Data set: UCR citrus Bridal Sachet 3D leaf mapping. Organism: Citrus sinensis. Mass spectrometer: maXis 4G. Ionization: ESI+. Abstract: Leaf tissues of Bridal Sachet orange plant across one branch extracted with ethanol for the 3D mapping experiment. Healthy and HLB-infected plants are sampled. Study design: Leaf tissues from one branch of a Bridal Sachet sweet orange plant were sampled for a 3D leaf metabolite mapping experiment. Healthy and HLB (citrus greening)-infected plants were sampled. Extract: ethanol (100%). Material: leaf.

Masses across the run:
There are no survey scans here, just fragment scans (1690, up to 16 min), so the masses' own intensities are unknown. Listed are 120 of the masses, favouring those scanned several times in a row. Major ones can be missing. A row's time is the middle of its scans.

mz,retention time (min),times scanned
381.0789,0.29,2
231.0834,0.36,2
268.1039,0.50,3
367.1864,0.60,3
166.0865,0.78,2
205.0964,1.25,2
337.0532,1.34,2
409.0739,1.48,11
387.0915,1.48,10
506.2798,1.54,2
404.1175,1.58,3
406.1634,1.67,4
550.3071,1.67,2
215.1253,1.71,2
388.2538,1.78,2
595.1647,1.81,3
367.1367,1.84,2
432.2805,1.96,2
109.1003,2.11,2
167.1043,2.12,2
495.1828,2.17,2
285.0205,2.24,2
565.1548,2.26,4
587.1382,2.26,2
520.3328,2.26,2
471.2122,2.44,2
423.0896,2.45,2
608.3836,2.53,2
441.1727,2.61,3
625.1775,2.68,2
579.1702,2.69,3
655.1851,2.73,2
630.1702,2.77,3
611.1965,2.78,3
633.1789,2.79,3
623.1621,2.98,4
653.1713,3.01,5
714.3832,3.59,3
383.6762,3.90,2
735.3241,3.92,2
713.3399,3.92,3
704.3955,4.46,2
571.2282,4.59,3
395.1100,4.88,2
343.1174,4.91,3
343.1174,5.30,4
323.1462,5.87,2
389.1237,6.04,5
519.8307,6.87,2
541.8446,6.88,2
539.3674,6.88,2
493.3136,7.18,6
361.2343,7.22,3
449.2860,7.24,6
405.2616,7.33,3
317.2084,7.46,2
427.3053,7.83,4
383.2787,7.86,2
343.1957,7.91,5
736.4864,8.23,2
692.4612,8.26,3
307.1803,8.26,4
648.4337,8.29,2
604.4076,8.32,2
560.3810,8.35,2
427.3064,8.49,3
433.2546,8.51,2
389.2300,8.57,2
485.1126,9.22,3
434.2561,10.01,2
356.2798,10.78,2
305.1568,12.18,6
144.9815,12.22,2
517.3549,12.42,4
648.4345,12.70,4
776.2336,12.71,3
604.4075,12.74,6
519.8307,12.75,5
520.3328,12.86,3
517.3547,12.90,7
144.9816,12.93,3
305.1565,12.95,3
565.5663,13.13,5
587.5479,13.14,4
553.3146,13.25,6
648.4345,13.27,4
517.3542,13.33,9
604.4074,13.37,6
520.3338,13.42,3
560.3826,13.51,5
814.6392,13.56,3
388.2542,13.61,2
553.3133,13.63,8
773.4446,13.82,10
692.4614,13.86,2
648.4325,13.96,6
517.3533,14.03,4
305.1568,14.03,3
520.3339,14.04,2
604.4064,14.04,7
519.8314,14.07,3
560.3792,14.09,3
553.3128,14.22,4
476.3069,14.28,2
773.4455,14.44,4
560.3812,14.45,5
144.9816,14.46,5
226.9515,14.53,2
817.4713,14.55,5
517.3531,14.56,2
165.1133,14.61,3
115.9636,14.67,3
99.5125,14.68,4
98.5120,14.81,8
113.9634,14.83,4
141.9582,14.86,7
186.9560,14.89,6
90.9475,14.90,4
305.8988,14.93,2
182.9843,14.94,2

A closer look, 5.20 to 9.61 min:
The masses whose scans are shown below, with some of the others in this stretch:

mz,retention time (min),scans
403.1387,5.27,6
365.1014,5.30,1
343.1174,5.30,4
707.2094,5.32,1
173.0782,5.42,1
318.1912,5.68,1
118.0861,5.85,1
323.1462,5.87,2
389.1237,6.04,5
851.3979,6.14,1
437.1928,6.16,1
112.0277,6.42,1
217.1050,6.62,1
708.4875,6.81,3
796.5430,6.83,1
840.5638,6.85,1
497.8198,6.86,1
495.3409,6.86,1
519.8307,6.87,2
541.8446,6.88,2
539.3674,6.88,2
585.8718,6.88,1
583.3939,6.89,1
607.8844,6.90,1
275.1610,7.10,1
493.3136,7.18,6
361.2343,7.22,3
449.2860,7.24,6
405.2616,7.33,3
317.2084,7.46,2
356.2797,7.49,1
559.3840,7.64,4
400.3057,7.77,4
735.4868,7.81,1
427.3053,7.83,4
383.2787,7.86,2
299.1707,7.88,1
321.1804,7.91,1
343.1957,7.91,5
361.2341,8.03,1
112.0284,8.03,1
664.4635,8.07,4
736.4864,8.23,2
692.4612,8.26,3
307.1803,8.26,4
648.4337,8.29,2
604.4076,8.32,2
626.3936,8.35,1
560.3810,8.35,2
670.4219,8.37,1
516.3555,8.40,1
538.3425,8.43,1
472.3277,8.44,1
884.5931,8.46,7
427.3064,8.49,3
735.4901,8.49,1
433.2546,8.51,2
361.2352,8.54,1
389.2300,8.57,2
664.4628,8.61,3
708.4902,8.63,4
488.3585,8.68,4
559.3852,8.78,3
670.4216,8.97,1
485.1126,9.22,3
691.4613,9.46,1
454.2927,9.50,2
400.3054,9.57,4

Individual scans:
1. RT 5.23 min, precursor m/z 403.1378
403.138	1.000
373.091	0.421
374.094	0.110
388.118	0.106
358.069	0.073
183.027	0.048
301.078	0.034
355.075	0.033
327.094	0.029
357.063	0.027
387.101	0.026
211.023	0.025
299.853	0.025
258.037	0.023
Tentatively Nobiletin, COc1ccc(-c2cc(=O)c3c(OC)c(OC)c(OC)c(OC)c3o2)cc1OC or a related isomer (C21H22O8, [M+H]+). (p = 0.56). Likely class: Flavonoids.
Peak assignments: 183.027 = C8H7O5+; 211.023 = C9H7O6+; 373.091 = C19H17O8+ loss of C2H6; 403.138 = precursor
Structure candidates for C21H22O8 [M+H]+, most likely first: Nobiletin, COc1ccc(-c2cc(=O)c3c(OC)c(OC)c(OC)c(OC)c3o2)cc1OC: 0.26; COc1ccc(OC)c(-c2cc(=O)c3c(OC)c(OC)c(OC)c(OC)c3o2)c1: 0.06; Hexamethylquercetagetin, COc1ccc(-c2oc3cc(OC)c(OC)c(OC)c3c(=O)c2OC)cc1OC: 0.04; something else: 0.64

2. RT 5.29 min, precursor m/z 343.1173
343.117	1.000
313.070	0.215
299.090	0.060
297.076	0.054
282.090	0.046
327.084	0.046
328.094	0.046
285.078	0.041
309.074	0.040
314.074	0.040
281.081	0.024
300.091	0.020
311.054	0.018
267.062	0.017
Neutral formula C19H18O6 ([M+H]+); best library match Scutellarein tetramethyl ether, SMILES COc1ccc(-c2cc(=O)c3c(OC)c(OC)c(OC)cc3o2)cc1. Belongs to Flavonoids.
Peak assignments: 267.062 = C16H11O4+ loss of C3H8O2; 281.081 = C17H13O4+ loss of C2H6O2; 297.076 = C17H13O5+ loss of C2H6O; 299.090 = C17H15O5+ loss of C2H4O; 309.074 = C18H13O5+; 313.070 = C17H13O6+ loss of C2H6; 327.084 = C18H15O6+ loss of CH4; 343.117 = precursor

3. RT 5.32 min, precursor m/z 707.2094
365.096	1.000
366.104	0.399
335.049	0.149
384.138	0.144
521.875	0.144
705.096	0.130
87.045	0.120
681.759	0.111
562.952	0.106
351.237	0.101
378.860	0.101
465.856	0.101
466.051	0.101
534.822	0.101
Comes out with scan 2, and the two masses fit one molecule, C19H18O6, as [M+H]+ there and [2M+Na]+ here. Without that clue: Tentatively 6-Demethoxytangeretin, COc1ccc(-c2cc(=O)c3c(OC)cc(OC)c(OC)c3o2)cc1 or a related isomer (C19H18O6, [2M+Na]+). Another ion of the same compound would help confirm this. (p = 0.55).
Peak assignments: 87.045 = C4H7O2+

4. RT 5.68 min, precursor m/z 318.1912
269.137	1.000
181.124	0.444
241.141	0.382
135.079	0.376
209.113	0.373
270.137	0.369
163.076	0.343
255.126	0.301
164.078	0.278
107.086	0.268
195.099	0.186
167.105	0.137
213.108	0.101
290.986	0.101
Likely formula C15H24O6 ([M+NH4]+, ion C15H28NO6+). A better scan would help confirm this. (p = 0.92).
Peak assignments: 107.086 = C8H11+; 135.079 = C9H11O+; 163.076 = C10H11O2+; 167.105 = C10H15O2+; 241.141 = C13H21O4+ loss of C2H7NO2; 269.137 = C14H21O5+

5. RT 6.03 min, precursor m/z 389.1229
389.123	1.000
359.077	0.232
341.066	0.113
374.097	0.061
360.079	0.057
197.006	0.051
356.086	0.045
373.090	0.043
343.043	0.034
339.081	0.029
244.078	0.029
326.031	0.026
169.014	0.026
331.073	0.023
[M+H]+ of C20H20O8: 5-Demethylnobiletin, COc1ccc(-c2cc(=O)c3c(O)c(OC)c(OC)c(OC)c3o2)cc1OC, or an isomer much like it. (p = 0.93). Likely class: Flavonoids.
Peak assignments: 197.006 = C8H5O6+; 341.066 = C18H13O7+; 359.077 = C18H15O8+ loss of C2H6; 373.090 = C19H17O8+ loss of CH4; 389.123 = precursor
Structure candidates for C20H20O8 [M+H]+, most likely first: 5-Demethylnobiletin, COc1ccc(-c2cc(=O)c3c(O)c(OC)c(OC)c(OC)c3o2)cc1OC: 0.40; UNII-8YB4C23QVN, COc1ccc(-c2cc(=O)c3c(OC)c(OC)c(O)c(OC)c3o2)cc1OC: 0.07; something else: 0.53

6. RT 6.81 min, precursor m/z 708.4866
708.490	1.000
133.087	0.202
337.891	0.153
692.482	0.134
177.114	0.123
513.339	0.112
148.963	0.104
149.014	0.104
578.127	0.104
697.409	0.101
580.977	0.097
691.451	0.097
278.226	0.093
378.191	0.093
Ion formula C36H70NO12+; adduct and structure open. A better scan would help confirm this.

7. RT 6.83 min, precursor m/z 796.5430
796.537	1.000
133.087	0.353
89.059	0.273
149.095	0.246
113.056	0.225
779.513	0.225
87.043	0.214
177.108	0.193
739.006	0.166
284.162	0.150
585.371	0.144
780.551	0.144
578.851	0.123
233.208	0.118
Losses from the precursor: NH3 to 779.513. By mass alone: 89.059 C4H9O2+, 87.043 C4H7O2+. Commonly read as 89.059 (polyethylene glycol unit), though other structures fit.

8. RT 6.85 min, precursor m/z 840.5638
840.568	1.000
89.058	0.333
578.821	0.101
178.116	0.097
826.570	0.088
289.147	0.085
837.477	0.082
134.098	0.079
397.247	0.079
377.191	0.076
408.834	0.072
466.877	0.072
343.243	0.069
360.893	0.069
Best ion formula, uncertain: C42H82NO15+. This spectrum alone may not be enough to confirm it.

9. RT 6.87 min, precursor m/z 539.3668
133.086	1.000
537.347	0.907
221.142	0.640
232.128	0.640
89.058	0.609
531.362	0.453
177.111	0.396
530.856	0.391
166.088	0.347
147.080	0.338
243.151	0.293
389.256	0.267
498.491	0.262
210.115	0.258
By mass alone: 89.058 C4H9O2+. Commonly read as 89.058 (polyethylene glycol unit), though other structures fit.

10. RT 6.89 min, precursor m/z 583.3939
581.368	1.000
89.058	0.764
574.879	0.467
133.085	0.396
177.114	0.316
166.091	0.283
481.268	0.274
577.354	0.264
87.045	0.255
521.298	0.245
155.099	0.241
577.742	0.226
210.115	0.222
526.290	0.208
By mass alone: 87.045 C4H7O2+.

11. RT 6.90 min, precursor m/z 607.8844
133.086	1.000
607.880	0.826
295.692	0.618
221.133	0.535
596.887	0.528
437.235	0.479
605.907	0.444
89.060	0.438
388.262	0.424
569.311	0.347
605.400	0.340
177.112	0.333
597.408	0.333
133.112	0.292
By mass alone: 89.060 C4H9O2+. Commonly read as 89.060 (polyethylene glycol unit), though other structures fit.

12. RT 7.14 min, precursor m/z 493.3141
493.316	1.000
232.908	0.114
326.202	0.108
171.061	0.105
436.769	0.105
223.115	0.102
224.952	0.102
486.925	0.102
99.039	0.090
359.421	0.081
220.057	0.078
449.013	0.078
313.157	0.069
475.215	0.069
Best ion formula, uncertain: C26H46NaO7+. Another ion of the same compound would help confirm this.

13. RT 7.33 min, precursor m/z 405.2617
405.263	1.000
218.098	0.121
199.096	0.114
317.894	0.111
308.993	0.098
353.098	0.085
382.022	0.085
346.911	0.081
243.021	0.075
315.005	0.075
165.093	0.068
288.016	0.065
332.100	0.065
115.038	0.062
Best ion formula, uncertain: C22H38NaO5+. Another ion of the same compound would help confirm this.

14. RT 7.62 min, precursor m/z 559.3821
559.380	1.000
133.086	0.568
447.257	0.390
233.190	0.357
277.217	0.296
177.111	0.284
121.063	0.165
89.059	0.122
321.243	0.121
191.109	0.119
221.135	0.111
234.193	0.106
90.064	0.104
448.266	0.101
Likely formula C30H54O9 ([M+H]+, ion C30H55O9+). (p = 0.91).
Peak assignments: 89.059 = C4H9O2+; 133.086 = C6H13O3+; 221.135 = C10H21O5+; 277.217 = C18H29O2+; 321.243 = C20H33O3+; 447.257 = C22H39O9+; 559.380 = precursor
Structure candidates for C30H54O9 [M+H]+, most likely first: Anapoe-X-114, CC(C)(C)CC(C)(C)c1ccc(OCCOCCOCCOCCOCCOCCOCCOCCO)cc1: 0.46; something else: 0.54

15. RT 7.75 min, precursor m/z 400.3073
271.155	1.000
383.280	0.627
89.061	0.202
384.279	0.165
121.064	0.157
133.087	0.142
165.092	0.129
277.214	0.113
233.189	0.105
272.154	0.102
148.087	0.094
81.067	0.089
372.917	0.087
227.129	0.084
Best ion formula, uncertain: C22H42NO5+. (p = 0.59).
Peak assignments: 121.064 = C8H9O+; 271.155 = C14H23O5+; 383.280 = C22H39O5+ loss of NH3

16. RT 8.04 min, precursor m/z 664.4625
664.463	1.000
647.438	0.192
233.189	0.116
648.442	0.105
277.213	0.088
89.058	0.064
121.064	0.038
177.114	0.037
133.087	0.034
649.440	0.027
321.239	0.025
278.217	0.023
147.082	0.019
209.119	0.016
[M+NH4]+ of C34H62O11; best candidate, uncertain: Oxtoxynol-10, CC(C)(C)CC(C)(C)c1ccc(OCCOCCOCCOCCOCCOCCOCCOCCOCCOCCO)cc1. (p = 0.58). Likely class: Benzene and substituted derivatives.
Peak assignments: 121.064 = C8H9O+; 277.213 = C18H29O2+; 321.239 = C20H33O3+; 647.438 = C34H63O11+ loss of NH3; 664.463 = precursor
Structure candidates for C34H62O11 [M+NH4]+, most likely first: Oxtoxynol-10, CC(C)(C)CC(C)(C)c1ccc(OCCOCCOCCOCCOCCOCCOCCOCCOCCOCCO)cc1: 0.58; CCCCCCCCc1ccc(OCCOCCOCCOCCOCCOCCOCCOCCOCCOCCO)cc1: 0.10; CCCCCC(C)(C)c1ccc(OCCOCCOCCOCCOCCOCCOCCOCCOCCOCCO)cc1: 0.04; something else: 0.28

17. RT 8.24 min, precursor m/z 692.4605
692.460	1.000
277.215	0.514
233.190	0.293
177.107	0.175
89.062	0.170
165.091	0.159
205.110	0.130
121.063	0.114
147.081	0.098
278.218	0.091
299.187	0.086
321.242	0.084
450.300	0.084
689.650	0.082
Best ion formula, uncertain: C36H67O12+. What was isolated is the M+1 isotope of that ion.

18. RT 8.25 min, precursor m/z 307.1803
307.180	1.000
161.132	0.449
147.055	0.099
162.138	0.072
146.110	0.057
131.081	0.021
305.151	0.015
Neutral formula C20H22N2O ([M+H]+); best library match Fenazaquin, SMILES CC(C)(C)c1ccc(CCOc2ncnc3ccccc23)cc1. Class: Diazanaphthalenes.
Peak assignments: 147.055 = C8H7N2O+; 161.132 = C12H17+; 307.180 = precursor

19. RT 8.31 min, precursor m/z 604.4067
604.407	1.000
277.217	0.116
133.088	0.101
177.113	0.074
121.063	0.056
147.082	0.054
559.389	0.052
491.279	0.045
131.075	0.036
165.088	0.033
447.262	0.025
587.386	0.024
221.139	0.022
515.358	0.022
Best ion formula, uncertain: C28H62NO10S+. This spectrum alone may not be enough to confirm it.

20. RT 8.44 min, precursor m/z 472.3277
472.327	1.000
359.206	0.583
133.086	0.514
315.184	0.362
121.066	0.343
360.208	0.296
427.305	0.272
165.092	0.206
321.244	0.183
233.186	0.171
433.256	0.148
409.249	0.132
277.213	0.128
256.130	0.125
Losses from the precursor: CH3NO to 427.305.

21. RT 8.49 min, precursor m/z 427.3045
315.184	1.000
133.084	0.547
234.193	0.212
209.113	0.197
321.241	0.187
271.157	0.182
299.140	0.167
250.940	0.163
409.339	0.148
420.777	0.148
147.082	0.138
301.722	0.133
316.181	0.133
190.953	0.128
Best ion formula, uncertain: C24H43O6+. Another ion of the same compound would help confirm this. Much of the strong signal is not assigned to this ion.

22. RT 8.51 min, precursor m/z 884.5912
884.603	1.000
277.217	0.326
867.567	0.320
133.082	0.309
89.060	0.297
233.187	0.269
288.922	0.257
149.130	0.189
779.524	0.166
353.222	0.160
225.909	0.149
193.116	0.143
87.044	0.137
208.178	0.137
Losses from the precursor: NH3 to 867.567. By mass alone: 89.060 C4H9O2+, 87.044 C4H7O2+. Commonly read as 89.060 (polyethylene glycol unit), though other structures fit.

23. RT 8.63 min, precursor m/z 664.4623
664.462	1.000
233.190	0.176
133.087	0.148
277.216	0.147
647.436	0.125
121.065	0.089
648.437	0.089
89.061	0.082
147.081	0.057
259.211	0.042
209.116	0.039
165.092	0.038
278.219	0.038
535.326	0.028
Ion formula C34H66NO11+; adduct and structure open. (p = 0.99). Likely class: Benzene and substituted derivatives.
Peak assignments: 89.061 = C4H9O2+; 121.065 = C8H9O+; 133.087 = C6H13O3+; 147.081 = C10H11O+; 165.092 = C10H13O2+; 209.116 = C12H17O3+; 277.216 = C18H29O2+; 647.436 = C34H63O11+ loss of NH3; 664.462 = precursor

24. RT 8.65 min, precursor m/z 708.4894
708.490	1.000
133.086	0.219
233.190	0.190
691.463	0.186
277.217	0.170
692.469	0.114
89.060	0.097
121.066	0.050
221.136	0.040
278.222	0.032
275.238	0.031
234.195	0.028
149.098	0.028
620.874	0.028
Likely formula C36H66O12 ([M+NH4]+, ion C36H70NO12+). (p = 0.93).
Peak assignments: 89.060 = C4H9O2+; 121.066 = C8H9O+; 133.086 = C6H13O3+; 221.136 = C10H21O5+; 275.238 = C19H31O+; 277.217 = C18H29O2+; 691.463 = C36H67O12+ loss of NH3; 708.490 = precursor
Structure candidates for C36H66O12 [M+NH4]+, most likely first: Octoxynol-11, CC(C)(C)CC(C)(C)c1ccc(OCCOCCOCCOCCOCCOCCOCCOCCOCCOCCOCCO)cc1: 0.51; CCCCCCCCc1ccc(OCCOCCOCCOCCOCCOCCOCCOCCOCCOCCOCCO)cc1: 0.11; something else: 0.38

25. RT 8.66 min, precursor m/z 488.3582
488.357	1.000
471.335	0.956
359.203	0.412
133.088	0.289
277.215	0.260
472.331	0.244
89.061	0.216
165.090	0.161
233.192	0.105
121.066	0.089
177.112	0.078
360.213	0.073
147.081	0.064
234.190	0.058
Ion formula C26H50NO7+; adduct and structure open. (p = 0.99). Likely class: Benzene and substituted derivatives.
Peak assignments: 147.081 = C10H11O+; 165.090 = C10H13O2+; 359.203 = C18H31O7+; 471.335 = C26H47O7+ loss of NH3; 488.357 = precursor

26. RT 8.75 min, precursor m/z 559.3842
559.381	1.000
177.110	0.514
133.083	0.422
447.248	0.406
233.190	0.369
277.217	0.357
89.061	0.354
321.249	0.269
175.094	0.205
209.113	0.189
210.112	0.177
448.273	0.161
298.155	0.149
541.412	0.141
Ion formula C30H55O9+; adduct and structure open. Another ion of the same compound would help confirm this.

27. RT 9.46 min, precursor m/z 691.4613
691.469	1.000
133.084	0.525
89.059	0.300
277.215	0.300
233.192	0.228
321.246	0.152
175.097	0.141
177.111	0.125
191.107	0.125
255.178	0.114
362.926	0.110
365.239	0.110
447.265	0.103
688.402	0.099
By mass alone: 89.059 C4H9O2+. Commonly read as 89.059 (polyethylene glycol unit), though other structures fit.

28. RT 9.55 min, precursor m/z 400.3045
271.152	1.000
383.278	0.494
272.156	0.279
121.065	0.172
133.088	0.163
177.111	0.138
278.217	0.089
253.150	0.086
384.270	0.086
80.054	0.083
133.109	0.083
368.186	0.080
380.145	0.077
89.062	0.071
Best ion formula, uncertain: C22H42NO5+. (p = 0.68).
Peak assignments: 121.065 = C8H9O+; 271.152 = C14H23O5+; 383.278 = C22H39O5+ loss of NH3; 384.270 = C21H38NO5+ loss of CH4

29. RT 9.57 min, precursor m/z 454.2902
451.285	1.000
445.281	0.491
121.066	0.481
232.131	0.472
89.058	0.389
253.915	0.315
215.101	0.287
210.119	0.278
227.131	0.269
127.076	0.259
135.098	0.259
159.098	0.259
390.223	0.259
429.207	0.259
By mass alone: 127.076 C7H11O2+, 89.058 C4H9O2+. Commonly read as 89.058 (polyethylene glycol unit), though other structures fit.

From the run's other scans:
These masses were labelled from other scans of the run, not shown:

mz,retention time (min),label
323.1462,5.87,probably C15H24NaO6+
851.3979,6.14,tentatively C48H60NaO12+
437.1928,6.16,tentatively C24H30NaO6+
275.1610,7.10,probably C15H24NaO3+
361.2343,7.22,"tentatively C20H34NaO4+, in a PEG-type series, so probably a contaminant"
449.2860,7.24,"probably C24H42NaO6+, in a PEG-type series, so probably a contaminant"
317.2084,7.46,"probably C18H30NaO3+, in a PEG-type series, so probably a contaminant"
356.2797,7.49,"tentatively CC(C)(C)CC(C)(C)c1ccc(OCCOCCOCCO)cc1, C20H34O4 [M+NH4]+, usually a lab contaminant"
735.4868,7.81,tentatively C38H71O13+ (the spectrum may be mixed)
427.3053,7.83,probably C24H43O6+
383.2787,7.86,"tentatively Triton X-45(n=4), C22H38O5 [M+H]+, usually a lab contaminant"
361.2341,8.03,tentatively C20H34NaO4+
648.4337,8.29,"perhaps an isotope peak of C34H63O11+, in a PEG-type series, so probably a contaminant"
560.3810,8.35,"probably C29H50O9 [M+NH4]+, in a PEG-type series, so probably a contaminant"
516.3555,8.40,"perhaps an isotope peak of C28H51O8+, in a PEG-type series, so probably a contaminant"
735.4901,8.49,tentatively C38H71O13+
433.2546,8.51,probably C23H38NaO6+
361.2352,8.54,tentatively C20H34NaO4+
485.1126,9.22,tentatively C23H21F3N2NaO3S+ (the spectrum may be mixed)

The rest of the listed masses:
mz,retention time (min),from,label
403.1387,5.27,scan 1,"tentatively Nobiletin or an isomer, C21H22O8 [M+H]+"
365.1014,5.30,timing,probably [M+Na]+ of the molecule that gives 343.1174 (putatively Scutellarein tetramethyl ether)
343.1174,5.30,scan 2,"putatively Scutellarein tetramethyl ether, C19H18O6 [M+H]+"
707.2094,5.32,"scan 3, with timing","tentatively 6-Demethoxytangeretin or an isomer, C19H18O6 [2M+Na]+, though it may just be [2M+Na]+ of the molecule that gives 343.1174 (putatively Scutellarein tetramethyl ether)"
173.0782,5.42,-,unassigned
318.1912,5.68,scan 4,probably C15H24O6 [M+NH4]+
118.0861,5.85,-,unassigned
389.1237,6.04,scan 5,"5-Demethylnobiletin or an isomer, C20H20O8 [M+H]+"
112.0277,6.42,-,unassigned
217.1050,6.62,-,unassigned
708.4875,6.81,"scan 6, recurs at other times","probably C36H70NO12+ (perhaps background, or a peak's tail)"
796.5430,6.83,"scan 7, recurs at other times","unassigned (perhaps background, or a peak's tail)"
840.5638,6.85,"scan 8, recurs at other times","tentatively C42H82NO15+ (perhaps background, or a peak's tail)"
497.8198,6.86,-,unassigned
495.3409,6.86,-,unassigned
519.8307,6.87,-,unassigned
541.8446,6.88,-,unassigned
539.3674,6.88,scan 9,unassigned
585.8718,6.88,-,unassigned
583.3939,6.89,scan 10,unassigned
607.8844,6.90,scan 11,unassigned
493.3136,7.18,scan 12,"tentatively C26H46NaO7+, in a PEG-type series, so probably a contaminant"
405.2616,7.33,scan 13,"tentatively C22H38NaO5+, in a PEG-type series, so probably a contaminant"
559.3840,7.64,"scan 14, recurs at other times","probably C30H54O9 [M+H]+ (perhaps background, or a peak's tail)"
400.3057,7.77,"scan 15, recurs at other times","tentatively C22H42NO5+ (perhaps background, or a peak's tail)"
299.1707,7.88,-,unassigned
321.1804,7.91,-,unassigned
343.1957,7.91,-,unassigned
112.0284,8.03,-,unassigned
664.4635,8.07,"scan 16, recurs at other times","tentatively Oxtoxynol-10, C34H62O11 [M+NH4]+, usually a lab contaminant (perhaps background, or a peak's tail)"
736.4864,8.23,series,"likely a PEG-type polymer or detergent, one of a series 44.026 Da apart in neutral mass"
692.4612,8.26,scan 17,"perhaps an isotope peak of C36H67O12+, in a PEG-type series, so probably a contaminant"
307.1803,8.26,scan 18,"putatively Fenazaquin, C20H22N2O [M+H]+"
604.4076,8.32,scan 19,"tentatively C28H62NO10S+, in a PEG-type series, so probably a contaminant"
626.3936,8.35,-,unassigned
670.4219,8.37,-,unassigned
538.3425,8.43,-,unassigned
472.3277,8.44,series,"likely a PEG-type polymer or detergent, one of a series 44.026 Da apart in neutral mass"
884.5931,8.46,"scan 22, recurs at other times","unassigned (perhaps background, or a peak's tail)"
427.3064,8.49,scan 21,tentatively C24H43O6+ (the spectrum may be mixed)
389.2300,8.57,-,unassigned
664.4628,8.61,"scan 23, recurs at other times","C34H66NO11+ (perhaps background, or a peak's tail)"
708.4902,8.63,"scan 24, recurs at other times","probably C36H66O12 [M+NH4]+ (perhaps background, or a peak's tail)"
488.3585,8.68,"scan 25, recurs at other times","C26H50NO7+ (perhaps background, or a peak's tail)"
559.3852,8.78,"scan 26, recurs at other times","probably C30H55O9+ (perhaps background, or a peak's tail)"
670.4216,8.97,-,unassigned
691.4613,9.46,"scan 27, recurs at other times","unassigned (perhaps background, or a peak's tail)"
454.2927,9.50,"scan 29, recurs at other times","unassigned (perhaps background, or a peak's tail)"
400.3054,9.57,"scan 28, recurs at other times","tentatively C22H42NO5+ (perhaps background, or a peak's tail)"

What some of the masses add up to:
- At 5.30 min, 2 masses probably come from one molecule, putatively Scutellarein tetramethyl ether (C19H18O6): 343.1174 [M+H]+ and 365.1014 [M+Na]+.